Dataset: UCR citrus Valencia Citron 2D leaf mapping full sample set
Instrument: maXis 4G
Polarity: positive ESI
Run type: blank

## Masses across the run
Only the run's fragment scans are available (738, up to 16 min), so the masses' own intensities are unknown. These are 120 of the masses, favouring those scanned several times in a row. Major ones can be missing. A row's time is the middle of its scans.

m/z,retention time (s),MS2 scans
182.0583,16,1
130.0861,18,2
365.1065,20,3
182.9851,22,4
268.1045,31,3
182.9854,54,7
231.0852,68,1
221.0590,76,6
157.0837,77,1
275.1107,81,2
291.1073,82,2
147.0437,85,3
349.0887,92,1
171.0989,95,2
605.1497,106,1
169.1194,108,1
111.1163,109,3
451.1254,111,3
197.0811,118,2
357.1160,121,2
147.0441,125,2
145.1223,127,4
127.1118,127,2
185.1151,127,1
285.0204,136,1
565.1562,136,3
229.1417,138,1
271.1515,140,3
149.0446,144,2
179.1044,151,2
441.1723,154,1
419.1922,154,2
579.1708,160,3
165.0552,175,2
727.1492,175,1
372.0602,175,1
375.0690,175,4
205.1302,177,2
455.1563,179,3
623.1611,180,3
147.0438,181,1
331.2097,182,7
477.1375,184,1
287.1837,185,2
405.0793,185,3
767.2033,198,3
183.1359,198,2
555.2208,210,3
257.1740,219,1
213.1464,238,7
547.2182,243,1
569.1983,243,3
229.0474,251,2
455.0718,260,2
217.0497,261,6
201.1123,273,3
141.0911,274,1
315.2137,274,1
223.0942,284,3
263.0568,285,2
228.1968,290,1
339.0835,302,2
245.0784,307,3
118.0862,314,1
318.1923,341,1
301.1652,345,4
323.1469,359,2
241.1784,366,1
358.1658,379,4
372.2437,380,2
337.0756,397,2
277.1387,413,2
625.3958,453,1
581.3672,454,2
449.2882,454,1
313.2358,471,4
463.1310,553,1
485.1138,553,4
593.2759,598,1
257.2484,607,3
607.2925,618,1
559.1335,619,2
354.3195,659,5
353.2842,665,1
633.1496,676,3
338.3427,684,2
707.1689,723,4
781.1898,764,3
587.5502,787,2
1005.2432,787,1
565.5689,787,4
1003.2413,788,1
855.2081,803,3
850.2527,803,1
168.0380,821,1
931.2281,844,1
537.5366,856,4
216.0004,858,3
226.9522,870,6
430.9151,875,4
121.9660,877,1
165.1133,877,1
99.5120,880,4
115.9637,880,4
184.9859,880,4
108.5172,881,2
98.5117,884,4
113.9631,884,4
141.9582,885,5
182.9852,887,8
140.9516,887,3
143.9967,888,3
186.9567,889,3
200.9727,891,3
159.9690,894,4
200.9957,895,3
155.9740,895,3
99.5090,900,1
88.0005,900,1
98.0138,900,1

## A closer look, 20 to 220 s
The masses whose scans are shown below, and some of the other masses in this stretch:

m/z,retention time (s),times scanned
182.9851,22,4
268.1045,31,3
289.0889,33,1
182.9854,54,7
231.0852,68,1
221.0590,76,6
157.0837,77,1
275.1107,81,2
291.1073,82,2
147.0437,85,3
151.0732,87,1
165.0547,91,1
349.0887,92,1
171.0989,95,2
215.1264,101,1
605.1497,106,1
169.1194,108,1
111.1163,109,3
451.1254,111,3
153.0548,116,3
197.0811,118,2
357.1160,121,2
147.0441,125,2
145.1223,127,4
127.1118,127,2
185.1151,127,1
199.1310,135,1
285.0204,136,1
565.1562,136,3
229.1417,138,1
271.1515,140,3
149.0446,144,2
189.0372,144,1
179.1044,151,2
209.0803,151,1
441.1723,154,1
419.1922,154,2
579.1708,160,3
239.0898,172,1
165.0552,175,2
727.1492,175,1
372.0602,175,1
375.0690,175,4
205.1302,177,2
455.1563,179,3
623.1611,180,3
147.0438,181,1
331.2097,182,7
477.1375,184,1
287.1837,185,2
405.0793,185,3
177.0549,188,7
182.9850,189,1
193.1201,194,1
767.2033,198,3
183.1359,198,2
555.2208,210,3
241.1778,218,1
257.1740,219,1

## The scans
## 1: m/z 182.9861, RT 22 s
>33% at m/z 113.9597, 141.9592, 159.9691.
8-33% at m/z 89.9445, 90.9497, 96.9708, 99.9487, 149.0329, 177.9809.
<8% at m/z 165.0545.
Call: Likely inorganic or metal-containing ion.

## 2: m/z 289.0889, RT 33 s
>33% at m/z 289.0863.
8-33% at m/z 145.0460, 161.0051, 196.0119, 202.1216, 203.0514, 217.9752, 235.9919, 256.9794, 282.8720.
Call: Best ion formula, uncertain: C10H18NaO8+. This scan alone may not settle the call.

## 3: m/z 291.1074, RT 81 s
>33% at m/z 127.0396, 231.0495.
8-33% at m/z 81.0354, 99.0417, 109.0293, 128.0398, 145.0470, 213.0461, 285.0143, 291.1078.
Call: Best ion formula, uncertain: C12H19O8+. This scan alone may not settle the call.
Peak assignments:
109.0293 C6H5O2+ (C6H14O6 lost)
127.0396 C6H7O3+ (C6H12O5 lost)
231.0495 C9H11O7+ (C3H8O lost)
291.1078 C12H19O8+ (precursor)

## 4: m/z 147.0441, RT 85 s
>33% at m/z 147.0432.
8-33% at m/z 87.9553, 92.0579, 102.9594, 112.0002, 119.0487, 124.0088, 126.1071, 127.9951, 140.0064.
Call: Ion formula C9H7O2+; adduct and structure open. This scan alone may not settle the call.

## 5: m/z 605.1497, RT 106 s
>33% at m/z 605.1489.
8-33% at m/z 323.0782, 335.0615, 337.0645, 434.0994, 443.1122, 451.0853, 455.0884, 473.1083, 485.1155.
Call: Best ion formula, uncertain: C26H30NaO15+. This scan alone may not settle the call.

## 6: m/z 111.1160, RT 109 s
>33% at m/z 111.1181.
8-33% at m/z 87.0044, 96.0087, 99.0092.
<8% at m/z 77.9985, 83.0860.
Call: Formula: undetermined. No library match.

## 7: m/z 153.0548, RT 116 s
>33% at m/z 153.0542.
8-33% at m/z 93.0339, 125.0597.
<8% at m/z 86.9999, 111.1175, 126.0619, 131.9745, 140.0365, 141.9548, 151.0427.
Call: Ion C8H9O3+, likely [M+H]+ of C8H8O3; structure open.

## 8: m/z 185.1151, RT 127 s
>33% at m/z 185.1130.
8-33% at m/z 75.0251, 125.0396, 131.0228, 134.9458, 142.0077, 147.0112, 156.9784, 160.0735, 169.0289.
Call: Best ion formula, uncertain: C8H18NaO3+. This ion alone may not settle the call. Much of the strong signal is not assigned to this ion.

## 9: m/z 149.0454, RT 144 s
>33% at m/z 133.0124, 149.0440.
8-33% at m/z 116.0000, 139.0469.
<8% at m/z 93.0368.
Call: Best ion formula, uncertain: C5H9O5+. This scan alone may not settle the call.
Peak assignments:
133.0124 C4H5O5+ (CH4 lost)
149.0440 C5H9O5+ (precursor)

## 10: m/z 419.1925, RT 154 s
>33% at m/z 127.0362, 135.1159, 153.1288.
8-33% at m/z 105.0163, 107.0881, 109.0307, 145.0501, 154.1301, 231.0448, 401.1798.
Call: Best ion formula, uncertain: C19H31O10+. This scan alone may not settle the call.

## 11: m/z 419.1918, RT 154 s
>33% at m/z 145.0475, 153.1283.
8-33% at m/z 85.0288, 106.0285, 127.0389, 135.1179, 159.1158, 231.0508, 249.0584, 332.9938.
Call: Best ion formula, uncertain: C19H31O10+. This scan alone may not settle the call.

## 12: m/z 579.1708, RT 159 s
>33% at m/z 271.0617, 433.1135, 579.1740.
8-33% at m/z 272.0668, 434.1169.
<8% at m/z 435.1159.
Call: Ion formula C27H31O14+; adduct and structure open. This scan alone may not settle the call.

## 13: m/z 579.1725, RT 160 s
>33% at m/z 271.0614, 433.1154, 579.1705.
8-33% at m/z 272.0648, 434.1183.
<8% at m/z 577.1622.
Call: [M+H]+ of C27H30O14; a weak lead is Isorhoifolin, CC1OC(OCC2OC(Oc3cc(O)c4c(=O)cc(-c5ccc(O)cc5)oc4c3)C(O)C(O)C2O)C(O)C(O)C1O or something close to it.
Peak assignments:
271.0614 C15H11O5+
433.1154 C21H21O10+ (C6H10O4 lost)
579.1705 C27H31O14+ (precursor)

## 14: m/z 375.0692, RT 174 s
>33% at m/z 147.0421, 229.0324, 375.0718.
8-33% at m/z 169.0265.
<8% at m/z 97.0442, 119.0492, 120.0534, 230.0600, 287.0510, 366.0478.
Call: Candidate ion formulas, none certain: C16H15ClF3N2O3+ 0.11. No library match.

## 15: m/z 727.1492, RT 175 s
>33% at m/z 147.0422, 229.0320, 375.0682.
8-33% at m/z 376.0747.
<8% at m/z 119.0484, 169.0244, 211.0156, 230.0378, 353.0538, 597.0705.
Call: Best ion formula, uncertain: C32H32NaO18+.
Peak assignments:
119.0484 C8H7O+
147.0422 C7H8NaO2+
169.0244 C9H6NaO2+

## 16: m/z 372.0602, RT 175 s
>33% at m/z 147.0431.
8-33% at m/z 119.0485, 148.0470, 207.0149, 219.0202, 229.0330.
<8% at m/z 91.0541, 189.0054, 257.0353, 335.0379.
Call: Formula: undetermined. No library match.

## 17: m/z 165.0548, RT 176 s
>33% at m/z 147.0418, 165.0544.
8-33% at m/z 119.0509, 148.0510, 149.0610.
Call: Ion formula C9H9O3+; adduct and structure open. This scan alone may not settle the call.

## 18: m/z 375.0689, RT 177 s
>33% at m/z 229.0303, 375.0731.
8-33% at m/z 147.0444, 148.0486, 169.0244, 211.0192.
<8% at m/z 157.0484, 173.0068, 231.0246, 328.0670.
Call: Candidate ion formulas, none certain: C13H15N2O11+ 0.14. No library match.

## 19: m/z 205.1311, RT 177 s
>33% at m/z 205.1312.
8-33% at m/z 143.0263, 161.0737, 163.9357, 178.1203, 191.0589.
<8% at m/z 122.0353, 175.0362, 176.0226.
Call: Ion formula C10H18N2NaO+; adduct and structure open. This scan alone may not settle the call.

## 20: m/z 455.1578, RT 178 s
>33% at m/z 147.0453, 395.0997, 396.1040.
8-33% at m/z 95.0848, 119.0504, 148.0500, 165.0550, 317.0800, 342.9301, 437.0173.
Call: Best ion formula, uncertain: C21H27O11+. This scan alone may not settle the call.

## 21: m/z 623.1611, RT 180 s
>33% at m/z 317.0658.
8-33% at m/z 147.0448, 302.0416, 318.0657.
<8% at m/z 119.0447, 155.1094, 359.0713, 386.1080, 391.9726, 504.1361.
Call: Ion C28H31O16+, likely [M+H]+ of C28H30O16; structure open. Class: Flavonoids.
Peak assignments:
147.0448 C9H7O2+
317.0658 C16H13O7+

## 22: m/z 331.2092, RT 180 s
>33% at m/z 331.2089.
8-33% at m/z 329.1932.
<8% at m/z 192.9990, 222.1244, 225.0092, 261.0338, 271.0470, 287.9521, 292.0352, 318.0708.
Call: Ion formula C15H32NaO6+; adduct and structure open. This ion alone may not settle the call.

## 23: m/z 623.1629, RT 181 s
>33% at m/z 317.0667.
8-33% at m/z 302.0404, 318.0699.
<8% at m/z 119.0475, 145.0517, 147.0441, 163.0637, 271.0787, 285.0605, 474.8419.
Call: Ion C28H31O16+, likely [M+H]+ of C28H30O16; structure open.
Peak assignments:
317.0667 C16H13O7+

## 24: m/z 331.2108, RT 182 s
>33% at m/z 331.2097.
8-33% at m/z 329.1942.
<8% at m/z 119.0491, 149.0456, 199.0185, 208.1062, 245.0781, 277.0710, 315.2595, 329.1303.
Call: Best ion formula, uncertain: C15H32NaO6+. This ion alone may not settle the call.

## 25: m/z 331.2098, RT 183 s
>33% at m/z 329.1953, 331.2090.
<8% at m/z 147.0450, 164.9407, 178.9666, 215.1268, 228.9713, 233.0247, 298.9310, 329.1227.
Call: Best ion formula, uncertain: C15H32NaO6+. This ion alone may not settle the call.

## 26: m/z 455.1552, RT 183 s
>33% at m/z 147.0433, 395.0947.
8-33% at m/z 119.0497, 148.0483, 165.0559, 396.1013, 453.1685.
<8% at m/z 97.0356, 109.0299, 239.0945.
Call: Best ion formula, uncertain: C21H27O11+. This scan alone may not settle the call.
Peak assignments:
119.0497 C8H7O+
147.0433 C9H7O2+
395.0947 C18H19O10+ (C3H8O lost)

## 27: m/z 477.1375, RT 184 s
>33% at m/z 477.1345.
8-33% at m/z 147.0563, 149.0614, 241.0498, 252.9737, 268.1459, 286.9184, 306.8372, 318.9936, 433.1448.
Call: Best ion formula, uncertain: C21H26NaO11+. This ion alone may not settle the call.

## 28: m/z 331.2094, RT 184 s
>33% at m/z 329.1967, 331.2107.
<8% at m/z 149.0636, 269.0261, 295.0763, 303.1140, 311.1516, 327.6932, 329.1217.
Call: Ion formula C15H32NaO6+; adduct and structure open. This ion alone may not settle the call.

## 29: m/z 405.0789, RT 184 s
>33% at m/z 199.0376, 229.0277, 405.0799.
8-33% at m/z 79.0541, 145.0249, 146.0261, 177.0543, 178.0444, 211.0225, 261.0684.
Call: Best ion formula, uncertain: C17H18NaO10+.
Possible structures for C17H18O10 [M+Na]+ (probability):
COC(=O)C(O)C1OC(=O)C(O)C1OC(=O)C=Cc1ccc(O)c(OC)c1, p=0.13
COC(=O)C(CC(=O)O)C(OC(=O)C=Cc1ccc(O)c(OC)c1)C(=O)O (in silico), p=0.07
COC(=O)C(CC(=O)O)C(OC(=O)C=Cc1ccc(OC)c(O)c1)C(=O)O (in silico), p=0.03
COc1cc(C=CC(=O)OC(=CC(OC)C(O)C(=O)O)C(=O)O)ccc1O (in silico), p=0.03
something else, p=0.74
Peak assignments:
79.0541 C6H7+
145.0249 C7H6NaO2+
177.0543 C10H9O3+
405.0799 C17H18NaO10+ (precursor)

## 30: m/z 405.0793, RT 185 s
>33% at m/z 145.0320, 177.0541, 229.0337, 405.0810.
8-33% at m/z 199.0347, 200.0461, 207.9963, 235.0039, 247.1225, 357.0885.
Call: Ion C17H18NaO10+, likely [M+Na]+ of C17H18O10; structure open. This scan alone may not settle the call.
Possible structures for C17H18O10 [M+Na]+ (probability):
COC(=O)C(O)C1OC(=O)C(O)C1OC(=O)C=Cc1ccc(O)c(OC)c1, p=0.19
COC(=O)C(CC(=O)O)C(OC(=O)C=Cc1ccc(O)c(OC)c1)C(=O)O (in silico), p=0.08
COC(=O)C(OC(=O)C=Cc1ccc(O)c(OC)c1)C(CC(=O)O)C(=O)O (in silico), p=0.03
something else, p=0.70
Peak assignments:
177.0541 C10H9O3+
199.0347 C10H8NaO3+
229.0337 C9H9O7+ (C8H9NaO3 lost)
405.0810 C17H18NaO10+ (precursor)

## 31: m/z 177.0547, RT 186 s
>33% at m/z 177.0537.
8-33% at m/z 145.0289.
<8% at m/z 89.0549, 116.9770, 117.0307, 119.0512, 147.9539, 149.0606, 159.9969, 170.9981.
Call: Ion C10H9O3+, likely [M+H]+ of C10H8O3; structure open.
Peak assignments:
145.0289 C9H5O2+ (CH4O lost)
149.0606 C9H9O2+ (CO lost)
177.0537 C10H9O3+ (precursor)

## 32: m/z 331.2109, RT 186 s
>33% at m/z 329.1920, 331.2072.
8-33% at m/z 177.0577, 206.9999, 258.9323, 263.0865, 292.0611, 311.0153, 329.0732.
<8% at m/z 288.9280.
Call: Best ion formula, uncertain: C15H32NaO6+. This ion alone may not settle the call.

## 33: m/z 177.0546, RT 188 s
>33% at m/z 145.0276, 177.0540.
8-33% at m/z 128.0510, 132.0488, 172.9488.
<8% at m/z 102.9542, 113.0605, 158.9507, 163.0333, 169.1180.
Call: Ion C10H9O3+, likely [M+H]+ of C10H8O3; structure open.

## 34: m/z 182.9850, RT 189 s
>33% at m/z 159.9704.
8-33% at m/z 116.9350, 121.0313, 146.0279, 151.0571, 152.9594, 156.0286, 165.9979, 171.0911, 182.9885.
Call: Likely inorganic or metal-containing ion. This scan alone may not settle the call.

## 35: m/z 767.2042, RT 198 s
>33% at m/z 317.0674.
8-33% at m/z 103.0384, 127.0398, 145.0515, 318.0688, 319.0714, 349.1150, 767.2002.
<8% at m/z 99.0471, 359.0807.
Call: Best ion formula, uncertain: C34H39O20+.

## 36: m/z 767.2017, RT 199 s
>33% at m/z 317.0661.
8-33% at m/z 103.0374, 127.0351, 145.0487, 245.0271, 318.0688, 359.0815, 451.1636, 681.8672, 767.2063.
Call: Best ion formula, uncertain: C34H39O20+.
Peak assignments:
103.0374 C4H7O3+
145.0487 C6H9O4+
245.0271 C9H9O8+
317.0661 C16H13O7+
767.2063 C34H39O20+ (precursor)

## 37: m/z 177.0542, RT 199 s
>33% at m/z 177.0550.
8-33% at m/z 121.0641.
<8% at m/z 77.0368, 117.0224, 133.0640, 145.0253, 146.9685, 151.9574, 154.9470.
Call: Likely herniarin, COc1ccc2ccc(=O)oc2c1 or a close isomer (C10H8O3, [M+H]+). Class: Coumarins and derivatives.
Possible structures for C10H8O3 [M+H]+ (probability):
herniarin, COc1ccc2ccc(=O)oc2c1, p=0.49
6-methoxycoumarin, COc1ccc2oc(=O)ccc2c1, p=0.11
4-Methylumbelliferone, Cc1cc(=O)oc2cc(O)ccc12, p=0.05
7-Hydroxy-6-methyl-2H-1-benzopyran-2-one, Cc1cc2ccc(=O)oc2cc1O, p=0.03
something else, p=0.32
Peak assignments:
121.0641 C8H9O+ (C2O2 lost)
133.0640 C9H9O+ (CO2 lost)
177.0550 C10H9O3+ (precursor)

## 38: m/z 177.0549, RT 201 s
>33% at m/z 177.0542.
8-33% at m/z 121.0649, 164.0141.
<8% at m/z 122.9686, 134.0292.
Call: Ion C10H9O3+, likely [M+H]+ of C10H8O3; structure open.
Possible structures for C10H8O3 [M+H]+ (probability):
5,5a-dihydro-4H-furo[2,3-g][1]benzofuran-7-one, O=C1C=C2c3occc3CCC2O1, p=0.24
4-Methylumbelliferone, Cc1cc(=O)oc2cc(O)ccc12, p=0.04
something else, p=0.72
Peak assignments:
121.0649 C8H9O+ (C2O2 lost)
177.0542 C10H9O3+ (precursor)

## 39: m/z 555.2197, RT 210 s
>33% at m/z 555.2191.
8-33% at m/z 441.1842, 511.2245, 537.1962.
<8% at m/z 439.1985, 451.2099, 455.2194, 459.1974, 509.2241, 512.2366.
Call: Best ion formula, uncertain: C28H36NaO10+.
Peak assignments:
439.1985 C22H31O9+ (C6H5NaO lost)
441.1842 C23H30NaO7+ (C5H6O3 lost)
511.2245 C27H36NaO8+ (CO2 lost)
555.2191 C28H36NaO10+ (precursor)

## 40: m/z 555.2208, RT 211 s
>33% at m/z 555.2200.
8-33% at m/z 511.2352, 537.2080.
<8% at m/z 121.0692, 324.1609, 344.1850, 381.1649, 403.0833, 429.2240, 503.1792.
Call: Best ion formula, uncertain: C28H36NaO10+. This scan alone may not settle the call.

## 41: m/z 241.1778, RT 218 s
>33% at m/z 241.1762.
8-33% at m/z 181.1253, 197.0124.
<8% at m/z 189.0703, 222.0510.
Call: Ion formula C12H26NaO3+; adduct and structure open. This ion alone may not settle the call.

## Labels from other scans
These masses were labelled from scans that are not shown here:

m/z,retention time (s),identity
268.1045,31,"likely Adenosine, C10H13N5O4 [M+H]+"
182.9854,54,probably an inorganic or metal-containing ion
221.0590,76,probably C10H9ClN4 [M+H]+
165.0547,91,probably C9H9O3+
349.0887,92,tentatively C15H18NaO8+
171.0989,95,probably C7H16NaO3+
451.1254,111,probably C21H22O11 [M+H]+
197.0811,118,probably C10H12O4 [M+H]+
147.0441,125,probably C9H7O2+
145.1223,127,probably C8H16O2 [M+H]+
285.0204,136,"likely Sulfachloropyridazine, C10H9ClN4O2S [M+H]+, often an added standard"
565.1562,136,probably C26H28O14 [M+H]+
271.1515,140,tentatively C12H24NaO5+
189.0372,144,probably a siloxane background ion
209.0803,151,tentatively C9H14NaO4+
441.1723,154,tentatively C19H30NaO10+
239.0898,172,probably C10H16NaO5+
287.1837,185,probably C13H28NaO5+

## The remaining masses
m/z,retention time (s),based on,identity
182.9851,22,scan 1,probably an inorganic or metal-containing ion
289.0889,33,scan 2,tentatively C10H18NaO8+
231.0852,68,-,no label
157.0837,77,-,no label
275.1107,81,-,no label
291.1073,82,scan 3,tentatively C12H19O8+
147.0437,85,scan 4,probably C9H7O2+
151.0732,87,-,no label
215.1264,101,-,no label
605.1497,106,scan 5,tentatively C26H30NaO15+
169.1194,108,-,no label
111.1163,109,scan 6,no label
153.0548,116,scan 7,probably C8H8O3 [M+H]+
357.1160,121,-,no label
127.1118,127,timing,probably [M+H-H2O]+ of the molecule that gives 145.1223 (C8H16O2)
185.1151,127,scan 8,tentatively C8H18NaO3+ (the spectrum may be mixed)
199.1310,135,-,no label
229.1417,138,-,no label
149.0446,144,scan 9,tentatively C5H9O5+
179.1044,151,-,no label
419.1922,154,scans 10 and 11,tentatively C19H31O10+
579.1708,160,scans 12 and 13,"tentatively Isorhoifolin or an isomer, C27H30O14 [M+H]+"
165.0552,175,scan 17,probably C9H9O3+
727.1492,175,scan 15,tentatively C32H32NaO18+
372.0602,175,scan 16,no label
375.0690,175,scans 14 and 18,no label
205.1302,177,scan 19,probably C10H18N2NaO+
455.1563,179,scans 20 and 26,tentatively C21H27O11+
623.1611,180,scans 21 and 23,probably C28H30O16 [M+H]+
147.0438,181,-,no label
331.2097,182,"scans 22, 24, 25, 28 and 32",probably C15H32NaO6+
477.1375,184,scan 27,tentatively C21H26NaO11+
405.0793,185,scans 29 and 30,probably C17H18O10 [M+Na]+
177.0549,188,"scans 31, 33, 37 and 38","likely herniarin or an isomer, C10H8O3 [M+H]+"
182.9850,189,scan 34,probably an inorganic or metal-containing ion
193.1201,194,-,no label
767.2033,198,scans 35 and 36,tentatively C34H39O20+
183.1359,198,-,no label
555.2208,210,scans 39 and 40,tentatively C28H36NaO10+
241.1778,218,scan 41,probably C12H26NaO3+
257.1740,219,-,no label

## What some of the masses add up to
- At 127 s, 2 masses probably come from one molecule, C8H16O2: 145.1223 [M+H]+ and 127.1118 [M+H-H2O]+.